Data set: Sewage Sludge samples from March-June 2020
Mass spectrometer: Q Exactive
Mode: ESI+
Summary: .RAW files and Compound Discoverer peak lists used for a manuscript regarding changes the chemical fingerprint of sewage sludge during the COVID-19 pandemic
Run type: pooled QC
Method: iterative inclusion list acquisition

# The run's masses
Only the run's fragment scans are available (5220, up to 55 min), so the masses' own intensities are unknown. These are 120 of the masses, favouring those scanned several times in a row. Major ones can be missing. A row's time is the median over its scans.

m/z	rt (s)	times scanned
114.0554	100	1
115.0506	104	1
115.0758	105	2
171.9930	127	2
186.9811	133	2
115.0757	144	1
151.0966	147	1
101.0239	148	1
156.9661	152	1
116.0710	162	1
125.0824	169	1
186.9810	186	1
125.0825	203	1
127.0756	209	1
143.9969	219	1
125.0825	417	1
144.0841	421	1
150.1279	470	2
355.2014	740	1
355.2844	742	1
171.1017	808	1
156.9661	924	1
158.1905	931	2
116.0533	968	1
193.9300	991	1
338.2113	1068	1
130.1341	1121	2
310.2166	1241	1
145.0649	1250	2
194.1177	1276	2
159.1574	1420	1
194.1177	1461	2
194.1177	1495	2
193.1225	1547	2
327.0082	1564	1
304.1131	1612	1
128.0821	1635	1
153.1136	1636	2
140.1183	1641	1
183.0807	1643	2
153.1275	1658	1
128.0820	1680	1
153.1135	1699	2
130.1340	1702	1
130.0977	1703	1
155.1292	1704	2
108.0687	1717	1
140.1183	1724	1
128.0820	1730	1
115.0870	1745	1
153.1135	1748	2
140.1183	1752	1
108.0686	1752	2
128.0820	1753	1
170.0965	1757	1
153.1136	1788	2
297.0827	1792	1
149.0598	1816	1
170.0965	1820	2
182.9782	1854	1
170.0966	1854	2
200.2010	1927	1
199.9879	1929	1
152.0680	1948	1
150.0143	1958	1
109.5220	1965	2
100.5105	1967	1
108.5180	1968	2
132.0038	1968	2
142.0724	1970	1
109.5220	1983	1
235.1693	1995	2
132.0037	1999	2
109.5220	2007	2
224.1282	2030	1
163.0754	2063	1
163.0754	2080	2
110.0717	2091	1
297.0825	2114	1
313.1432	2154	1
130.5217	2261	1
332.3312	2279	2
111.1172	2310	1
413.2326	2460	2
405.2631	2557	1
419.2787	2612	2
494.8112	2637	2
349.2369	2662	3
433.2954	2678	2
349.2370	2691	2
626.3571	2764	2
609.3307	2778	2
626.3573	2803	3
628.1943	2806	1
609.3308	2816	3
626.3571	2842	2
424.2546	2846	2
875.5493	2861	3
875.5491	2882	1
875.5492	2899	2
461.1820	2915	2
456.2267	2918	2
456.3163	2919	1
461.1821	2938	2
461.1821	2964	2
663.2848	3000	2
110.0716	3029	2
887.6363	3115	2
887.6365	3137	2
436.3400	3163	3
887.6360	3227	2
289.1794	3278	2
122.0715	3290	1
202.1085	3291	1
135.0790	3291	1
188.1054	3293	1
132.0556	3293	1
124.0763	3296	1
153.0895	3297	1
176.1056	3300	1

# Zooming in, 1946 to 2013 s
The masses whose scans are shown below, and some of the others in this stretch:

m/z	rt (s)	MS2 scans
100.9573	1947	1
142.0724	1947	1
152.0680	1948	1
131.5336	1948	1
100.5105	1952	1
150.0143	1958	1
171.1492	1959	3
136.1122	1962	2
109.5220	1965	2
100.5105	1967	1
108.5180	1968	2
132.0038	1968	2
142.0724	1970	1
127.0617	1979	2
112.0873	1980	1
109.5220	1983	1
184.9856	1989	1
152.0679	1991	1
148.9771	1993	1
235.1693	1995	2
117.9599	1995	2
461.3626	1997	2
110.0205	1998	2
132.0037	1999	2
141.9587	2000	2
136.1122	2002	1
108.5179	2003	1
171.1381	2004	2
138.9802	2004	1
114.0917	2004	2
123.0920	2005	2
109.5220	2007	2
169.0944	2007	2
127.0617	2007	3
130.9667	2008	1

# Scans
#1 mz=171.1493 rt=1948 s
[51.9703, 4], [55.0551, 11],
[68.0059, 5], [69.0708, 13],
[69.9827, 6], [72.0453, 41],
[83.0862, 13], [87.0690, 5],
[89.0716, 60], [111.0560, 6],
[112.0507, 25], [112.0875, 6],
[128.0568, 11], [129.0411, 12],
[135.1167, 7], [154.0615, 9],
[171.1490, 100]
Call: C9H19N2O+; most likely C9H18N2O as [M+H]+. No structure assigned. Confidence 0.94.
Structure candidates for C9H18N2O [M+H]+, most likely first: 3-Cyclohexyl-1,1-dimethylurea, CN(C)C(=O)NC1CCCCC1, p=25%; not listed, p=75%
Fragment ions: 171.1490 precursor; 89.0716 C3H9N2O+ loss of C6H10; 83.0862 C6H11+ loss of C3H8N2O; 72.0453 C3H6NO+ loss of C6H13N; 69.0708 C5H9+; 55.0551 C4H7+

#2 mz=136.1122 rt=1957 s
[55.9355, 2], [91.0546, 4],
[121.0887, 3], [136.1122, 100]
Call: Composition C9H14N+; not identified further. Confidence 1.00.
Fragment ions: 136.1122 precursor; 121.0887 C8H11N+•; 91.0546 C7H7+ loss of C2H7N

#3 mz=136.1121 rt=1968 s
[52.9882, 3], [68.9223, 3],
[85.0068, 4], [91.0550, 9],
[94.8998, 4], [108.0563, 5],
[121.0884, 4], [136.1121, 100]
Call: Composition C9H14N+; not identified further.

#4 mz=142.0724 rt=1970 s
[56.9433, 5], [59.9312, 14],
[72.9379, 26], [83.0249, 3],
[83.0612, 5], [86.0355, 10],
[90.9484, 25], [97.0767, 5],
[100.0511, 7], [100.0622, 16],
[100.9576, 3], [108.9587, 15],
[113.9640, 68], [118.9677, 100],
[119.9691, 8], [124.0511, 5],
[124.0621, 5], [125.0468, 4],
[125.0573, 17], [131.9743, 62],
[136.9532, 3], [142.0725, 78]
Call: Losses from the precursor: C2H2O to 100.0622. Small ions: 100.0511 C3H6N3O+, 97.0767 C5H9N2+. No confident formula. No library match.

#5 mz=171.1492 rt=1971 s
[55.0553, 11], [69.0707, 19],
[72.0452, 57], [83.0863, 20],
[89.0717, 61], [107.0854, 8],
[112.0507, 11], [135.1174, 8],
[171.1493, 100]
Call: C9H19N2O+; most likely C9H18N2O as [M+H]+. No structure assigned. Confidence 0.91.
Structure candidates for C9H18N2O [M+H]+, most likely first: 3-Cyclohexyl-1,1-dimethylurea, CN(C)C(=O)NC1CCCCC1, p=49%; not listed, p=51%
Fragment ions: 171.1493 precursor; 107.0854 C8H11+; 89.0717 C3H9N2O+ loss of C6H10; 83.0863 C6H11+ loss of C3H8N2O; 72.0452 C3H6NO+ loss of C6H13N; 69.0707 C5H9+; 55.0553 C4H7+

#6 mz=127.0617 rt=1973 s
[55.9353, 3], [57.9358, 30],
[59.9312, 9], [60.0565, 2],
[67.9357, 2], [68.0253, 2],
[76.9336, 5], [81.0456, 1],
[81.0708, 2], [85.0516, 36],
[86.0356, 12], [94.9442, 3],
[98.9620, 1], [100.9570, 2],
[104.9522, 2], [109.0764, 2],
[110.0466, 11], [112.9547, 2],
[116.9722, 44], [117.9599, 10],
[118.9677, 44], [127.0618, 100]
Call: Ion formula probably C4H7N4O+.

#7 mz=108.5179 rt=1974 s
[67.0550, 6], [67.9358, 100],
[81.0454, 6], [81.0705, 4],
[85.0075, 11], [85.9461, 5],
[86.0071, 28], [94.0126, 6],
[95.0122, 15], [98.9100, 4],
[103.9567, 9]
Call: No confident formula. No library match.

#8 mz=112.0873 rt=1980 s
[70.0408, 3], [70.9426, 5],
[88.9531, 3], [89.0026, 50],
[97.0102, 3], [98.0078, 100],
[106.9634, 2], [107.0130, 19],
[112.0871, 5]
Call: C5H10N3+; most likely C5H9N3 as [M+H]+. No structure assigned. Some main peaks are unassigned, so the spectrum may be mixed.

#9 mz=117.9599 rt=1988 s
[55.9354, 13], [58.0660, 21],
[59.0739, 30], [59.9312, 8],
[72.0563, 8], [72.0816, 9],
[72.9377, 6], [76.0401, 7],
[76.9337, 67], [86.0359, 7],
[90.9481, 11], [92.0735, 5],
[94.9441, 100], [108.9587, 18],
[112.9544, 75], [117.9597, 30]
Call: Likely inorganic or metal-containing ion. Confidence 0.80.

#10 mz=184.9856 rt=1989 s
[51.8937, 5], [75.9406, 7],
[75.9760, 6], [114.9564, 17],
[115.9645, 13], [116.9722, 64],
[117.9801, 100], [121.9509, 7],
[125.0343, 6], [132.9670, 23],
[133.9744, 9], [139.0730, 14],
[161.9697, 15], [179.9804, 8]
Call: Likely inorganic or metal-containing ion. Confidence 0.80.

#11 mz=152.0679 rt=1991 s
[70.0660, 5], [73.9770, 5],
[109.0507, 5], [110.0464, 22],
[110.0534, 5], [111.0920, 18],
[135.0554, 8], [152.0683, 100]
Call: Ion formula probably C4H6N7+.

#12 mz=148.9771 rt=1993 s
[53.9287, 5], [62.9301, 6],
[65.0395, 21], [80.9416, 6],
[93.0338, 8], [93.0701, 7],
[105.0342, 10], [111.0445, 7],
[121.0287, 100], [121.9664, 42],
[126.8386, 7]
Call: Losses from the precursor: HCN to 121.9664. No confident formula. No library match.

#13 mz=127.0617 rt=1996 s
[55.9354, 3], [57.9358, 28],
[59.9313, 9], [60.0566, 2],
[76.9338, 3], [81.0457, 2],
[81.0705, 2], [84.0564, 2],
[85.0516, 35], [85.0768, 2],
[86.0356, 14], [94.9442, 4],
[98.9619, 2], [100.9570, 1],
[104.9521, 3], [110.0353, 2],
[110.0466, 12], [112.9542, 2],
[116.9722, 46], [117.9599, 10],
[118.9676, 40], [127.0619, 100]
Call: Ion formula probably C4H7N4O+.

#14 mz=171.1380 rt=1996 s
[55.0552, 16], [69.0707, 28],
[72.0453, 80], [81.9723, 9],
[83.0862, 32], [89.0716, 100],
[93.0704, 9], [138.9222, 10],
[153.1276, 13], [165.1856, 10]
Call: C10H19O2+; most likely C10H18O2 as [M+H]+. No structure assigned.

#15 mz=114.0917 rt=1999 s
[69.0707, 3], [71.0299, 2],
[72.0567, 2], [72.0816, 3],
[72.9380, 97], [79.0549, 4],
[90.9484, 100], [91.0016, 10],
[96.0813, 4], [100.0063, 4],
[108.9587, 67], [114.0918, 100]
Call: Ion formula probably C6H12NO+. Some main peaks are unassigned, so the spectrum may be mixed.

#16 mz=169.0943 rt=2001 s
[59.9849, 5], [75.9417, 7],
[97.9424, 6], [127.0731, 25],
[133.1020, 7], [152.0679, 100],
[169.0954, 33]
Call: C4H9N8+; most likely C4H8N8 as [M+H]+. No structure assigned. Confidence 0.77.
Structure candidates for C4H8N8 [M+H]+, most likely first: 2-(4,6-diamino-1,3,5-triazin-2-yl)guanidine, NC(N)=Nc1nc(N)nc(N)n1, p=46%; NC1=NNC2NNC(N)=NC2=N1, p=5%; not listed, p=49%

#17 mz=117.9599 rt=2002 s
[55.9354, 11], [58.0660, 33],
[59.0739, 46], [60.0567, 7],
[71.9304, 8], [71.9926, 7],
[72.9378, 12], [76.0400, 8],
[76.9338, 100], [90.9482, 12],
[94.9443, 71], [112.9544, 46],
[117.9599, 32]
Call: Likely inorganic or metal-containing ion. Confidence 0.80.

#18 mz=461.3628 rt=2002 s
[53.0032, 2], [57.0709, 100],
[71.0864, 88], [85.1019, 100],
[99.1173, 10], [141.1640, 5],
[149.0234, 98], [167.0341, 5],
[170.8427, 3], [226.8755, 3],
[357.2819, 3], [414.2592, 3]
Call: Tentatively CC(C)CCCCCCCCOC(=O)c1ccccc1C(=O)OCCCCCCCC(C)C or a related isomer (C29H48O4, [M+H]+). Confidence 0.51. Class: Benzene and substituted derivatives.
Structure candidates for C29H48O4 [M+H]+, most likely first: CC(C)CCCCCCCCOC(=O)c1ccccc1C(=O)OCCCCCCCC(C)C, p=16%; 1-O-decyl 2-O-undecyl benzene-1,2-dicarboxylate, CCCCCCCCCCCOC(=O)c1ccccc1C(=O)OCCCCCCCCCC, p=8%; CC(C)CCCCCCCCCCOC(=O)c1ccccc1C(=O)OCCCCCC(C)C, p=5%; 1-O-decyl 2-O-(9-methyldecyl) benzene-1,2-dicarboxylate, CCCCCCCCCCOC(=O)c1ccccc1C(=O)OCCCCCCCCC(C)C, p=4%; 2-O-(8-methylnonyl) 1-O-undecyl benzene-1,2-dicarboxylate, CCCCCCCCCCCOC(=O)c1ccccc1C(=O)OCCCCCCCC(C)C, p=3%; not listed, p=64%
Fragment ions: 167.0341 C8H7O4+; 149.0234 C8H5O3+; 141.1640 C10H21+; 99.1173 C7H15+; 85.1019 C6H13+; 71.0864 C5H11+; 57.0709 C4H9+

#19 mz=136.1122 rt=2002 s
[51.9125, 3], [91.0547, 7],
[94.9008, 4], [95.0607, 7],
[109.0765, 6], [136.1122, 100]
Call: Composition C9H14N+; not identified further.

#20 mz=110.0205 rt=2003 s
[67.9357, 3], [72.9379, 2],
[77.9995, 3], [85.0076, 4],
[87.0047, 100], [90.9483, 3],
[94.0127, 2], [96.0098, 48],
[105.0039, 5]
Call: Likely inorganic or metal-containing ion. Confidence 0.92.

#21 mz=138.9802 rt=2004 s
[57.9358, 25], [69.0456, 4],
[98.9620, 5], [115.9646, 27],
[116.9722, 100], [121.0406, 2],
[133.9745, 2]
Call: Likely inorganic or metal-containing ion. Confidence 0.80.

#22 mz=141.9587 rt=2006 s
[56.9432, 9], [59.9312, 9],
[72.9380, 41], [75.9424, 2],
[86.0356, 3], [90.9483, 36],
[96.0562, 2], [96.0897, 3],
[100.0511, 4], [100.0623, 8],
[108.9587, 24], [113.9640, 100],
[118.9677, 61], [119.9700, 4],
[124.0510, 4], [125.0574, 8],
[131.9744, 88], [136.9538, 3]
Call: Likely inorganic or metal-containing ion. Confidence 0.80.

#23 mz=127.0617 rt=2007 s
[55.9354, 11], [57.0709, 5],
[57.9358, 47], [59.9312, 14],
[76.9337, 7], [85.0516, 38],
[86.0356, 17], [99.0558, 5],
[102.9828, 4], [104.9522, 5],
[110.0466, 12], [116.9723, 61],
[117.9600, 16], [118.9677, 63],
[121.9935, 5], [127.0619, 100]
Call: Ion formula probably C4H7N4O+.

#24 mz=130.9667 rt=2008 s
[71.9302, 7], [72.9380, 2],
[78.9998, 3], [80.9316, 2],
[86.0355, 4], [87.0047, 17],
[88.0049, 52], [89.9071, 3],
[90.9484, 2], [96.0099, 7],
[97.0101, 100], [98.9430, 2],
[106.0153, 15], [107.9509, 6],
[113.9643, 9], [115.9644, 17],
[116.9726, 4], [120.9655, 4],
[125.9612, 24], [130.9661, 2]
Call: Likely iron adduct ion: FeC2H5NO2+. This scan alone may not settle the call. Confidence 0.95.

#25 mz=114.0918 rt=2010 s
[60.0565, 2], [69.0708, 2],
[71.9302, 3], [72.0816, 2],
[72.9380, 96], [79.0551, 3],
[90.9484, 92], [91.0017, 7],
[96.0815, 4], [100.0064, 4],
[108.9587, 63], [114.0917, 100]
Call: Ion formula probably C6H12NO+. Some main peaks are unassigned, so the spectrum may be mixed.

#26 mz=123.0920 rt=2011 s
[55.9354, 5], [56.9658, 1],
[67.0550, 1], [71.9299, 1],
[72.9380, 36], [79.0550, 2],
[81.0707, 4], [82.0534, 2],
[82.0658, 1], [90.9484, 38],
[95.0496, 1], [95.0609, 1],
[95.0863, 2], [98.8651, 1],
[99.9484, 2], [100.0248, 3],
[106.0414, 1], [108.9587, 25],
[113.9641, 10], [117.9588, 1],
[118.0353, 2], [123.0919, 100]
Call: Likely inorganic or metal-containing ion. This scan alone may not settle the call. Confidence 0.77.

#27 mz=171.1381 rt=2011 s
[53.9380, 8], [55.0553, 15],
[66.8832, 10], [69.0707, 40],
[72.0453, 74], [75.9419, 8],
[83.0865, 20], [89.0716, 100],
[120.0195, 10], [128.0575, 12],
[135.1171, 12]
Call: Ion formula probably C10H19O2+. The call may need more than this one scan.

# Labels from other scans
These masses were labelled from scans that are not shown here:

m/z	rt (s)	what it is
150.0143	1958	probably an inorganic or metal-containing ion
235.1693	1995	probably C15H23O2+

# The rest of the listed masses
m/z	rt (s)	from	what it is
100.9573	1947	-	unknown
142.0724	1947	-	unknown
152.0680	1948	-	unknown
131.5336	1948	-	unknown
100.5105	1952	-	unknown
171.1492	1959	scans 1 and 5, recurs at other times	probably C9H18N2O [M+H]+ (perhaps background, or a peak's tail)
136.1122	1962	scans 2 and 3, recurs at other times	C9H14N+ (perhaps background, or a peak's tail)
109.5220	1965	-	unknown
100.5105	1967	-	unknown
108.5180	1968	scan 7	unknown
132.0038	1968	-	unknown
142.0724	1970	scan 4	unknown
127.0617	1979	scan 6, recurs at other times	tentatively C4H7N4O+ (perhaps background, or a peak's tail)
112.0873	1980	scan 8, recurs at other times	probably C5H9N3 [M+H]+ (the spectrum may be mixed) (perhaps background, or a peak's tail)
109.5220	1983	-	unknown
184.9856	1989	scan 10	probably an inorganic or metal-containing ion
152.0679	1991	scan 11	tentatively C4H6N7+
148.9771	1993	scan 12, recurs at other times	unknown (perhaps background, or a peak's tail)
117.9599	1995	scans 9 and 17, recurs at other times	probably an inorganic or metal-containing ion (perhaps background, or a peak's tail)
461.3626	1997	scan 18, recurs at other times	tentatively CC(C)CCCCCCCCOC(=O)c1ccccc1C(=O)OCCCCCCCC(C)C or an isomer, C29H48O4 [M+H]+, usually a lab contaminant (perhaps background, or a peak's tail)
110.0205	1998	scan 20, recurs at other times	probably an inorganic or metal-containing ion (perhaps background, or a peak's tail)
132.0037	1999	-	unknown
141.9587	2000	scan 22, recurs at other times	probably an inorganic or metal-containing ion (perhaps background, or a peak's tail)
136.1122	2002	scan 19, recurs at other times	probably C9H14N+ (perhaps background, or a peak's tail)
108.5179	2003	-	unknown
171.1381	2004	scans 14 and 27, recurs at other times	probably C10H18O2 [M+H]+ (perhaps background, or a peak's tail)
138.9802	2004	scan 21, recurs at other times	probably an inorganic or metal-containing ion (perhaps background, or a peak's tail)
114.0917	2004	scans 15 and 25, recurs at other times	tentatively C6H12NO+ (the spectrum may be mixed) (perhaps background, or a peak's tail)
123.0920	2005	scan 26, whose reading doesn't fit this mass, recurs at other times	unknown (perhaps background, or a peak's tail)
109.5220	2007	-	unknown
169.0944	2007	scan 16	probably C4H8N8 [M+H]+
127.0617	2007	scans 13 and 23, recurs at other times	tentatively C4H7N4O+ (perhaps background, or a peak's tail)
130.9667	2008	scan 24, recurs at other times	probably an iron adduct ion (perhaps background, or a peak's tail)